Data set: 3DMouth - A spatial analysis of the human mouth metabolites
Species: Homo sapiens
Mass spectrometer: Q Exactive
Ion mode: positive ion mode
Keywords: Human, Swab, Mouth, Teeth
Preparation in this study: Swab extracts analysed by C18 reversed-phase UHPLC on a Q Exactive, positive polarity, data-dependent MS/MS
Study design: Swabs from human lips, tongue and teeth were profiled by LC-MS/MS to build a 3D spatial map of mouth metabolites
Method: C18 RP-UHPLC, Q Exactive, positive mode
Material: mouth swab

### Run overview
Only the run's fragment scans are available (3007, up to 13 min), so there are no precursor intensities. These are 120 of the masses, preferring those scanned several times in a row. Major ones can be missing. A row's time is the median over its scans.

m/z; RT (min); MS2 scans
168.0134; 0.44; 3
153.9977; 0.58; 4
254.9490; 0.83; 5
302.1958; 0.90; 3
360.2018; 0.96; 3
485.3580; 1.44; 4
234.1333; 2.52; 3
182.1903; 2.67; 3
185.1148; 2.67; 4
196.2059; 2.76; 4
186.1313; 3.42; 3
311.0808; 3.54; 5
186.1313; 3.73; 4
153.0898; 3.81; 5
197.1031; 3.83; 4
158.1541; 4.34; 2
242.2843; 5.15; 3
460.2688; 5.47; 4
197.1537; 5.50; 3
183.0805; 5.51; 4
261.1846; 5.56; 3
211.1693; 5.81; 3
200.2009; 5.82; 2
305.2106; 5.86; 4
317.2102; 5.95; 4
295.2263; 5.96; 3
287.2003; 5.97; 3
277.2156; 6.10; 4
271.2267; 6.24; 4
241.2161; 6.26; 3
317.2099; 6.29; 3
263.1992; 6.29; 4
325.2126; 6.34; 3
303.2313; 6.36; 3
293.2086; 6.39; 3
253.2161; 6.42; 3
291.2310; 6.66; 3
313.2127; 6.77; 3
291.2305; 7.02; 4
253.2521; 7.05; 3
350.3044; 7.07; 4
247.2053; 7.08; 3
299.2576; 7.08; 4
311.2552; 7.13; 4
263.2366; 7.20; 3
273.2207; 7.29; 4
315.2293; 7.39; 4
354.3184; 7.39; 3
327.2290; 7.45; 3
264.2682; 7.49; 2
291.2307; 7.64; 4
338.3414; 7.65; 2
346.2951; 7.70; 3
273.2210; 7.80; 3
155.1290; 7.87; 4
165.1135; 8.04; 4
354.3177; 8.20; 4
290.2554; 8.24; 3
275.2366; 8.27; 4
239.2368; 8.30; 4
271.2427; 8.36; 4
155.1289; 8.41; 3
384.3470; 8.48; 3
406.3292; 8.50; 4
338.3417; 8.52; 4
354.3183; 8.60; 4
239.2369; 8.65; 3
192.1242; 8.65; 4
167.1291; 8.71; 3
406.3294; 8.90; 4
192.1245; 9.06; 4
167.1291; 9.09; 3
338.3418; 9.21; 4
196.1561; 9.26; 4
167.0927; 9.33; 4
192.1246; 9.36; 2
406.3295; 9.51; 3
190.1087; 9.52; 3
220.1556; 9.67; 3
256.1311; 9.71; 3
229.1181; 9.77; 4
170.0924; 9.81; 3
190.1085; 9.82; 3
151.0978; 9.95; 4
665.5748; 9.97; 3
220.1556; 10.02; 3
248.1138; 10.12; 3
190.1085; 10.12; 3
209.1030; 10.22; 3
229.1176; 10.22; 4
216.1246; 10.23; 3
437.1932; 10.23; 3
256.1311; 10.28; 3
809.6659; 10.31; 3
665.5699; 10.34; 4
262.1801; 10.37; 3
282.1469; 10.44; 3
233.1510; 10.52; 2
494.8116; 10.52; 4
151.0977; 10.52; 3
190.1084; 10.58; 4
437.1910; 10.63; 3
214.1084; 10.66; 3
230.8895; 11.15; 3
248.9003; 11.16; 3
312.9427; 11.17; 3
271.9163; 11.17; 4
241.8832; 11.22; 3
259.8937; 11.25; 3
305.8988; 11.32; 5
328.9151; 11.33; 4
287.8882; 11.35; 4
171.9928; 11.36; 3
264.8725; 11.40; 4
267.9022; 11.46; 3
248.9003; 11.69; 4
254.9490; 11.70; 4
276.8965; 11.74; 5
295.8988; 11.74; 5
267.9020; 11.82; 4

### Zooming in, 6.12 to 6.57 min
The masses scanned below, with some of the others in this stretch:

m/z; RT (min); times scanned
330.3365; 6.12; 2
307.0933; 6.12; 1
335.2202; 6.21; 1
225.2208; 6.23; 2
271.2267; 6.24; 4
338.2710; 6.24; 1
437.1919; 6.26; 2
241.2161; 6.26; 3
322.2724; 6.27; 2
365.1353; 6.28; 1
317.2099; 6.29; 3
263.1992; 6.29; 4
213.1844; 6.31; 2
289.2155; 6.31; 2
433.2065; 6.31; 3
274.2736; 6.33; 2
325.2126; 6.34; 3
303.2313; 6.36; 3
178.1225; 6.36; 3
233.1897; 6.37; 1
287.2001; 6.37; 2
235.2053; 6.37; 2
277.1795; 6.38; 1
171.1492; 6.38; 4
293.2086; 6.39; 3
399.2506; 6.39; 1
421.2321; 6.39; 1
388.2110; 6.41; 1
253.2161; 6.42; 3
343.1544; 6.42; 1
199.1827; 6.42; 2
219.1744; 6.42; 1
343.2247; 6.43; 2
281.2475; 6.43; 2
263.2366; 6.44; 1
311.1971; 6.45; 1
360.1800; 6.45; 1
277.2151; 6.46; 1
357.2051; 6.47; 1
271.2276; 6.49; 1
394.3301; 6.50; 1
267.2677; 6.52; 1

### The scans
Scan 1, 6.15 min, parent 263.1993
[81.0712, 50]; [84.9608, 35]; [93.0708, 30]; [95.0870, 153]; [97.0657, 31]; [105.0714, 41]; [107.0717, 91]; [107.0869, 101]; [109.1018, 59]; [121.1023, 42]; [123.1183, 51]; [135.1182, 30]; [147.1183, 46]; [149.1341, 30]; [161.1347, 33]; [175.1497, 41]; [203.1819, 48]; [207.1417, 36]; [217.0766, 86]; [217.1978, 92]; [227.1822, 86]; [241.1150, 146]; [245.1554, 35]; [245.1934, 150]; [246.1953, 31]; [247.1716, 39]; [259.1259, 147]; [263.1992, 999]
Small ions: 109.1018 C8H13+, 97.0657 C6H9O+. No formula scored well. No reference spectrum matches.

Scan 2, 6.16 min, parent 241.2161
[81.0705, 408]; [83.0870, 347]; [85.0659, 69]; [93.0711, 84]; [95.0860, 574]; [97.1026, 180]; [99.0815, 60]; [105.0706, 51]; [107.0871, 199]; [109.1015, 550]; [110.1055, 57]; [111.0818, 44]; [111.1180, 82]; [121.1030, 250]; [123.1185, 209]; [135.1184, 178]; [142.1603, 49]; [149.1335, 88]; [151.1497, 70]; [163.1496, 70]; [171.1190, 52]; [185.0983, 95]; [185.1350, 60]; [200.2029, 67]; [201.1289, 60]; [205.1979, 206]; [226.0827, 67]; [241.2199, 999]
Small ions: 111.1180 C8H15+, 109.1015 C8H13+, 99.0815 C6H11O+, 95.0860 C7H11+, 85.0659 C5H9O+, 81.0705 C6H9+. Candidate ion formulas, none certain: C15H29O2+ 0.45. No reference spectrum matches.

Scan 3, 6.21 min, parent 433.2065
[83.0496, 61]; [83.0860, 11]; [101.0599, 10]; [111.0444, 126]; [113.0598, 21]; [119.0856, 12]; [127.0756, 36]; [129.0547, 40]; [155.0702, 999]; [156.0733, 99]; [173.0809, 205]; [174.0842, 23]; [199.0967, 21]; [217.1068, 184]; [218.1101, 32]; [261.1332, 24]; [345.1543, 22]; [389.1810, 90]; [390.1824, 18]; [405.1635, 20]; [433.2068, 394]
[M+H]+ of C20H32O10; best candidate, uncertain: 1,4,7,14,17,20-hexaoxacyclohexacosane-8,13,21,26-tetrone, O=C1CCCCC(=O)OCCOCCOC(=O)CCCCC(=O)OCCOCCO1. (p = 0.67). Class: Carboxylic acids and derivatives.
Chance of each structure for C20H32O10 [M+H]+: 1,4,7,14,17,20-hexaoxacyclohexacosane-8,13,21,26-tetrone, O=C1CCCCC(=O)OCCOCCOC(=O)CCCCC(=O)OCCOCCO1, p=0.67; something else, p=0.33
Peak formulas, by exact mass: m/z 83.0496 C5H7O+; m/z 111.0444 C6H7O2+; m/z 155.0702 C8H11O3+; m/z 173.0809 C8H13O4+; m/z 217.1068 C10H17O5+; m/z 389.1810 C18H29O9+ (C2H4O lost); m/z 433.2068 C20H33O10+ precursor

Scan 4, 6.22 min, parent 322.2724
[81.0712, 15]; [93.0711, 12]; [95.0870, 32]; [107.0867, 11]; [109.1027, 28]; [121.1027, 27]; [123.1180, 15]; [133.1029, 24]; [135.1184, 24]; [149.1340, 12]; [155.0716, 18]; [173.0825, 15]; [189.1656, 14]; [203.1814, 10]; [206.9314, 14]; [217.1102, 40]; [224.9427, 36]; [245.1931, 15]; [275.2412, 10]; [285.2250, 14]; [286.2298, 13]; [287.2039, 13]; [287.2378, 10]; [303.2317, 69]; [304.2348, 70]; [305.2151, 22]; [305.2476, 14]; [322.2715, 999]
Neutral losses: NH3 to 305.2476. Small ions: 107.0867 C8H11+, 93.0711 C7H9+. No formula scored well. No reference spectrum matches.

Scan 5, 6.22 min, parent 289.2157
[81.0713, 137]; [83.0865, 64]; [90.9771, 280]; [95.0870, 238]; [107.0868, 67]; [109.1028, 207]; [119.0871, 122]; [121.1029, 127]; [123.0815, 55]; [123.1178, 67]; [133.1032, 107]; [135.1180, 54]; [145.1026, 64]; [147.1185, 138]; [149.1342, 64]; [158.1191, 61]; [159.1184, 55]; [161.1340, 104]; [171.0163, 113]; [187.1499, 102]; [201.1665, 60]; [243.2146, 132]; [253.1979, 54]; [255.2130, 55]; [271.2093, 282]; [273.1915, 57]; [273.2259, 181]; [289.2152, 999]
Small ions: 145.1026 C11H13+, 135.1180 C10H15+, 123.1178 C9H15+, 123.0815 C8H11O+, 83.0865 C6H11+. No formula scored well. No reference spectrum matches.

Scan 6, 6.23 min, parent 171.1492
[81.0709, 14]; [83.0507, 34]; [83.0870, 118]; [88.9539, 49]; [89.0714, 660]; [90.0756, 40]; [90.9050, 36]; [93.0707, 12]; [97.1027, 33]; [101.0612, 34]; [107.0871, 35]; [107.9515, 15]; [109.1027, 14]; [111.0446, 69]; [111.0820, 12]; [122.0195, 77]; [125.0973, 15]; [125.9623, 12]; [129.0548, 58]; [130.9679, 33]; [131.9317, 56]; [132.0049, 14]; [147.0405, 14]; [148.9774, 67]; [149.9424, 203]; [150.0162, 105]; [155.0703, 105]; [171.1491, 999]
Ion C9H19N2O+, likely [M+H]+ of C9H18N2O; structure open.

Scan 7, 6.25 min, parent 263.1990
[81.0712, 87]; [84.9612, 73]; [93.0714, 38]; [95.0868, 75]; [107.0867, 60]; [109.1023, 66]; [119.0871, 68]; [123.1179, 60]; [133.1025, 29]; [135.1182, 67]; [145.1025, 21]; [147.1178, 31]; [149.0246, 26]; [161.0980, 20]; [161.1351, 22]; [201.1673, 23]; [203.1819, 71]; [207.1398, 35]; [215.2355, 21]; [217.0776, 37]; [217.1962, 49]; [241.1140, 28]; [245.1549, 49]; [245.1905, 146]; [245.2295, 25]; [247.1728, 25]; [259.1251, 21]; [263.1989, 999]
Neutral losses: H2O to 245.1905. Small ions: 123.1179 C9H15+, 109.1023 C8H13+. No formula scored well. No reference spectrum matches.

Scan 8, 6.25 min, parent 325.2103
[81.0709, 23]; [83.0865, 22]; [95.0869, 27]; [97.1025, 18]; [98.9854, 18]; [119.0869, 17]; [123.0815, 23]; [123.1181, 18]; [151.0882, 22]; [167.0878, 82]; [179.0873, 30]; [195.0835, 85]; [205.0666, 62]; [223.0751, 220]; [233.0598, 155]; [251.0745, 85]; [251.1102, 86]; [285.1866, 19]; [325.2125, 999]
Small ions: 123.1181 C9H15+, 123.0815 C8H11O+, 83.0865 C6H11+, 81.0709 C6H9+. No formula scored well. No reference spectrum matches.

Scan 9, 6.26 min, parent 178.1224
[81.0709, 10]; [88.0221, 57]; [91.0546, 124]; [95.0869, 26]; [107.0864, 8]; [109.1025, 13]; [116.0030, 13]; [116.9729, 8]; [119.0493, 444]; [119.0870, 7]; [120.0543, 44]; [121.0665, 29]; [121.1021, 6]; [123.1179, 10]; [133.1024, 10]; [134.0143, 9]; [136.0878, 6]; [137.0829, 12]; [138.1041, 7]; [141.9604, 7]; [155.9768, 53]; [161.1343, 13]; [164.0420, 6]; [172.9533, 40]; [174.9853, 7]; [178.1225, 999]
Ion formula C11H16NO+; adduct and structure open. This scan alone may not settle the call. (p = 0.98).
Peak formulas, by exact mass: m/z 91.0546 C7H7+ (C4H9NO lost); m/z 119.0493 C8H7O+ (C3H9N lost); m/z 178.1225 C11H16NO+ precursor

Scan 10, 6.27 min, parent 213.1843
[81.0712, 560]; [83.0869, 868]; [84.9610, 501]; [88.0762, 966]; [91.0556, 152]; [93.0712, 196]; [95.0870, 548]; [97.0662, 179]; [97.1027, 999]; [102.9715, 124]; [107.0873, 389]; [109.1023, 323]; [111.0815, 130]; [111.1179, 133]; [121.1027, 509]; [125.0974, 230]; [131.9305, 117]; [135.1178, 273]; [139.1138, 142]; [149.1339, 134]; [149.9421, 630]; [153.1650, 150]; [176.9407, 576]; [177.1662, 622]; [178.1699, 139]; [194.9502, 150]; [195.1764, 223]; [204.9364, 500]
Ion formula C13H25O2+; adduct and structure open.

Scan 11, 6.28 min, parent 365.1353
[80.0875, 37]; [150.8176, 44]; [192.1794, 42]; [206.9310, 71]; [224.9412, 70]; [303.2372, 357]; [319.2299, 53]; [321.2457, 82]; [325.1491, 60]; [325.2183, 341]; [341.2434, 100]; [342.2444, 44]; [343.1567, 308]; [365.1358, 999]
Ion formula C20H22NaO5+; adduct and structure open. Another ion of the same compound would help confirm this. Some main peaks are unassigned, so the spectrum may be mixed.

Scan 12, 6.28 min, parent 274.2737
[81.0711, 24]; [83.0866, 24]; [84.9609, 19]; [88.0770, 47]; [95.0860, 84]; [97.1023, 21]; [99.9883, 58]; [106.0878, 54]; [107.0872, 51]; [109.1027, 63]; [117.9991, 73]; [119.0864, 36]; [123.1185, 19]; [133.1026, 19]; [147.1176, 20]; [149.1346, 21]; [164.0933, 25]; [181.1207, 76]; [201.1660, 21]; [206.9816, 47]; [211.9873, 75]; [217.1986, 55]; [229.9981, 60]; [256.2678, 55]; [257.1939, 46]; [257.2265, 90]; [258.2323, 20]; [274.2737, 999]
Ion C16H36NO2+, likely [M+NH4]+ of C16H32O2; structure open.

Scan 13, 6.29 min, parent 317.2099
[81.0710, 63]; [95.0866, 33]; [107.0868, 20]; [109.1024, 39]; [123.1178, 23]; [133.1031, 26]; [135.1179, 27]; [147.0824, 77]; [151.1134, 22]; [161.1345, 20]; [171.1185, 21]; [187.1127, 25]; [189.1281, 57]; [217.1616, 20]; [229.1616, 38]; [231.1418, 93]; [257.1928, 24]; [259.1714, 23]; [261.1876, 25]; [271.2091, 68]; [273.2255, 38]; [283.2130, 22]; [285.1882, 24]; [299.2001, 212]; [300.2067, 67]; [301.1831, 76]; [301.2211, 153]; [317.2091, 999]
Tentative composition C18H30NaO3+. Another ion of the same compound would help confirm this.

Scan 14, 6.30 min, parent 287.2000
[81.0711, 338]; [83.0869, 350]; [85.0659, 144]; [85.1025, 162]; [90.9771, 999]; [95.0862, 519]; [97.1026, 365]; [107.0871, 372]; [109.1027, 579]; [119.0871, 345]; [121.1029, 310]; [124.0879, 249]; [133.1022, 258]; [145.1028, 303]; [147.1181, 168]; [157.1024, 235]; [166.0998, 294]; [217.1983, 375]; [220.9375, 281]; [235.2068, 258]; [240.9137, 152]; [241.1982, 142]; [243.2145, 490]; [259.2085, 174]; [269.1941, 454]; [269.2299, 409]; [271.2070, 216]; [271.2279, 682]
Small ions: 157.1024 C12H13+, 147.1181 C11H15+, 133.1022 C10H13+, 95.0862 C7H11+, 85.0659 C5H9O+. No formula scored well. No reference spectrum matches.

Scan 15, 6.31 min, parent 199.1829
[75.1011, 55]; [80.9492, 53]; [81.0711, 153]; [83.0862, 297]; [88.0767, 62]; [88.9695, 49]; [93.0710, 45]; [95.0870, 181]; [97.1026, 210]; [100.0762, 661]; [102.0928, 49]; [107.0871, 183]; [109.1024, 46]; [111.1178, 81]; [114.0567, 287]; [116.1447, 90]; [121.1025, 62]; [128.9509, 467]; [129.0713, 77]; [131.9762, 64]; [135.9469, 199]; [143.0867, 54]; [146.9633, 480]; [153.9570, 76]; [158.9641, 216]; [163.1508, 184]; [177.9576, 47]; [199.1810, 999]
Small ions: 116.1447 C7H18N+, 111.1178 C8H15+, 109.1024 C8H13+, 100.0762 C5H10NO+, 88.0767 C4H10NO+, 83.0862 C6H11+. No formula scored well. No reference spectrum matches.

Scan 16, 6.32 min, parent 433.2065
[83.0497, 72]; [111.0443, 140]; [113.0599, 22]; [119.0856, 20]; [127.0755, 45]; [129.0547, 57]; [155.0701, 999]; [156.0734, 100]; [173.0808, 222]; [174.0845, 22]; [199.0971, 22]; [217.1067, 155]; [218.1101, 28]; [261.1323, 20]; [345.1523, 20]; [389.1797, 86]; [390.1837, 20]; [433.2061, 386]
[M+H]+ of C20H32O10; best candidate, uncertain: 1,4,7,14,17,20-hexaoxacyclohexacosane-8,13,21,26-tetrone, O=C1CCCCC(=O)OCCOCCOC(=O)CCCCC(=O)OCCOCCO1. (p = 0.67). Class: Carboxylic acids and derivatives.
Chance of each structure for C20H32O10 [M+H]+: 1,4,7,14,17,20-hexaoxacyclohexacosane-8,13,21,26-tetrone, O=C1CCCCC(=O)OCCOCCOC(=O)CCCCC(=O)OCCOCCO1, p=0.67; something else, p=0.33
Peak formulas, by exact mass: m/z 83.0497 C5H7O+; m/z 111.0443 C6H7O2+; m/z 127.0755 C7H11O2+; m/z 129.0547 C6H9O3+; m/z 155.0701 C8H11O3+; m/z 173.0808 C8H13O4+; m/z 217.1067 C10H17O5+; m/z 433.2061 C20H33O10+ precursor

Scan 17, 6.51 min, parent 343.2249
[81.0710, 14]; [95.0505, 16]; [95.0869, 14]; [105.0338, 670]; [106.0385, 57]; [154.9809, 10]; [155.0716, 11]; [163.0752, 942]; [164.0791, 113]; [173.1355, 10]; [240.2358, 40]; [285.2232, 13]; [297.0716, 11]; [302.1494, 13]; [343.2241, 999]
[M+Na]+ of C20H32O3; best candidate, uncertain: Grindelic acid, CC1=CCC2C(C)(C)CCCC2(C)C12CCC(C)(CC(=O)O)O2. This scan alone may not settle the call. (p = 0.70).
Chance of each structure for C20H32O3 [M+Na]+: Grindelic acid, CC1=CCC2C(C)(C)CCCC2(C)C12CCC(C)(CC(=O)O)O2, p=0.70; something else, p=0.30
Peak formulas, by exact mass: m/z 105.0338 C7H5O+; m/z 163.0752 C10H11O2+; m/z 343.2241 C20H32NaO3+ precursor

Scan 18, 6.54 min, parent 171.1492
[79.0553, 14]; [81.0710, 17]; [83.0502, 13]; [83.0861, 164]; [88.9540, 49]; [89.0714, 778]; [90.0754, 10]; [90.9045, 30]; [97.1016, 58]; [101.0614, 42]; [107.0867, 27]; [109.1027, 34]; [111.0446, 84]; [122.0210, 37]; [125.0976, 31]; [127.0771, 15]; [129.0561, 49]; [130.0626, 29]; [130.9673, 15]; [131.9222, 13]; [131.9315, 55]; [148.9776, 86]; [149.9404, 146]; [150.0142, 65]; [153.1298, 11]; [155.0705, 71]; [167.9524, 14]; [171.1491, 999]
Ion C9H19N2O+, likely [M+H]+ of C9H18N2O; structure open. (p = 0.90).
Chance of each structure for C9H18N2O [M+H]+: 1-Cyclohexyl-3-ethylurea, CCNC(=O)NC1CCCCC1, p=0.12; something else, p=0.88
Peak formulas, by exact mass: m/z 83.0861 C6H11+ (C3H8N2O lost); m/z 89.0714 C3H9N2O+ (C6H10 lost); m/z 97.1016 C7H13+ (C2H6N2O lost); m/z 171.1491 C9H19N2O+ precursor

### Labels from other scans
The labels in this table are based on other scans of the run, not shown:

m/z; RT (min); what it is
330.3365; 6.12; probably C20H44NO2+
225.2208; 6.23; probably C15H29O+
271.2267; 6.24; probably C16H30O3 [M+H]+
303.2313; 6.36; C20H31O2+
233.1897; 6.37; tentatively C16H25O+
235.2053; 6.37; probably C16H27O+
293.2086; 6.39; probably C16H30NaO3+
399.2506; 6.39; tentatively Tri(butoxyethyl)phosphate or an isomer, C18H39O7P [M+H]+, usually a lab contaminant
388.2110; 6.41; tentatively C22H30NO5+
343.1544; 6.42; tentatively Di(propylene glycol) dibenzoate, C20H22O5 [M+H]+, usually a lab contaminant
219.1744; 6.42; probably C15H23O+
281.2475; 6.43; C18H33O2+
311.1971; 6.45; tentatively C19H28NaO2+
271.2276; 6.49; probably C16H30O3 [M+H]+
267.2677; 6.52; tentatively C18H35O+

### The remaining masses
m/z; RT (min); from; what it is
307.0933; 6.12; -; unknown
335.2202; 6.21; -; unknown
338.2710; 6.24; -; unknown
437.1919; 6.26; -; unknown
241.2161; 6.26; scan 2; unknown
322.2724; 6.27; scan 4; unknown
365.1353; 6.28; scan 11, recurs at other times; probably C20H22NaO5+ (the spectrum may be mixed) (perhaps background, or a peak's tail)
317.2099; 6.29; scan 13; tentatively C18H30NaO3+
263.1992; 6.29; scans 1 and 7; unknown
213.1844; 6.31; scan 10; probably C13H25O2+
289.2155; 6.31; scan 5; unknown
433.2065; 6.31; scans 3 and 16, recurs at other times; tentatively 1,4,7,14,17,20-hexaoxacyclohexacosane-8,13,21,26-tetrone, C20H32O10 [M+H]+, usually a lab contaminant (perhaps background, or a peak's tail)
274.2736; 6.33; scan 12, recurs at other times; probably C16H32O2 [M+NH4]+ (perhaps background, or a peak's tail)
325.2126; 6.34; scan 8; unknown
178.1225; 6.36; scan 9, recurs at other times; probably C11H16NO+ (perhaps background, or a peak's tail)
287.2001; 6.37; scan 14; unknown
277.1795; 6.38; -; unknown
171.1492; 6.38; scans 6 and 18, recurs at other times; probably C9H18N2O [M+H]+ (perhaps background, or a peak's tail)
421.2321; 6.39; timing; probably [M+Na]+ of the molecule that gives 399.2506 (tentatively Tri(butoxyethyl)phosphate or an isomer), usually a lab contaminant
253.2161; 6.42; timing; probably [M+H-H2O]+ of the molecule that gives 271.2276 (C16H30O3)
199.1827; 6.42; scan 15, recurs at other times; unknown (perhaps background, or a peak's tail)
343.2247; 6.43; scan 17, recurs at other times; tentatively Grindelic acid, C20H32O3 [M+Na]+ (perhaps background, or a peak's tail)
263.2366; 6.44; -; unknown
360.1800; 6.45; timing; probably [M+NH4]+ of the molecule that gives 343.1544 (tentatively Di(propylene glycol) dibenzoate), usually a lab contaminant
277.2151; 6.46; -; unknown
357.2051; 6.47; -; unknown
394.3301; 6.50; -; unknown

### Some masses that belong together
- At 6.39 min, 2 masses probably come from one molecule, tentatively Tri(butoxyethyl)phosphate or an isomer (C18H39O7P), usually a lab contaminant: 399.2506 [M+H]+ and 421.2321 [M+Na]+.
- At 6.42 min, 2 masses probably come from one molecule, tentatively Di(propylene glycol) dibenzoate (C20H22O5), usually a lab contaminant: 343.1544 [M+H]+ and 360.1800 [M+NH4]+.
- At 6.49 min, 2 masses probably come from one molecule, C16H30O3: 271.2276 [M+H]+ and 253.2161 [M+H-H2O]+.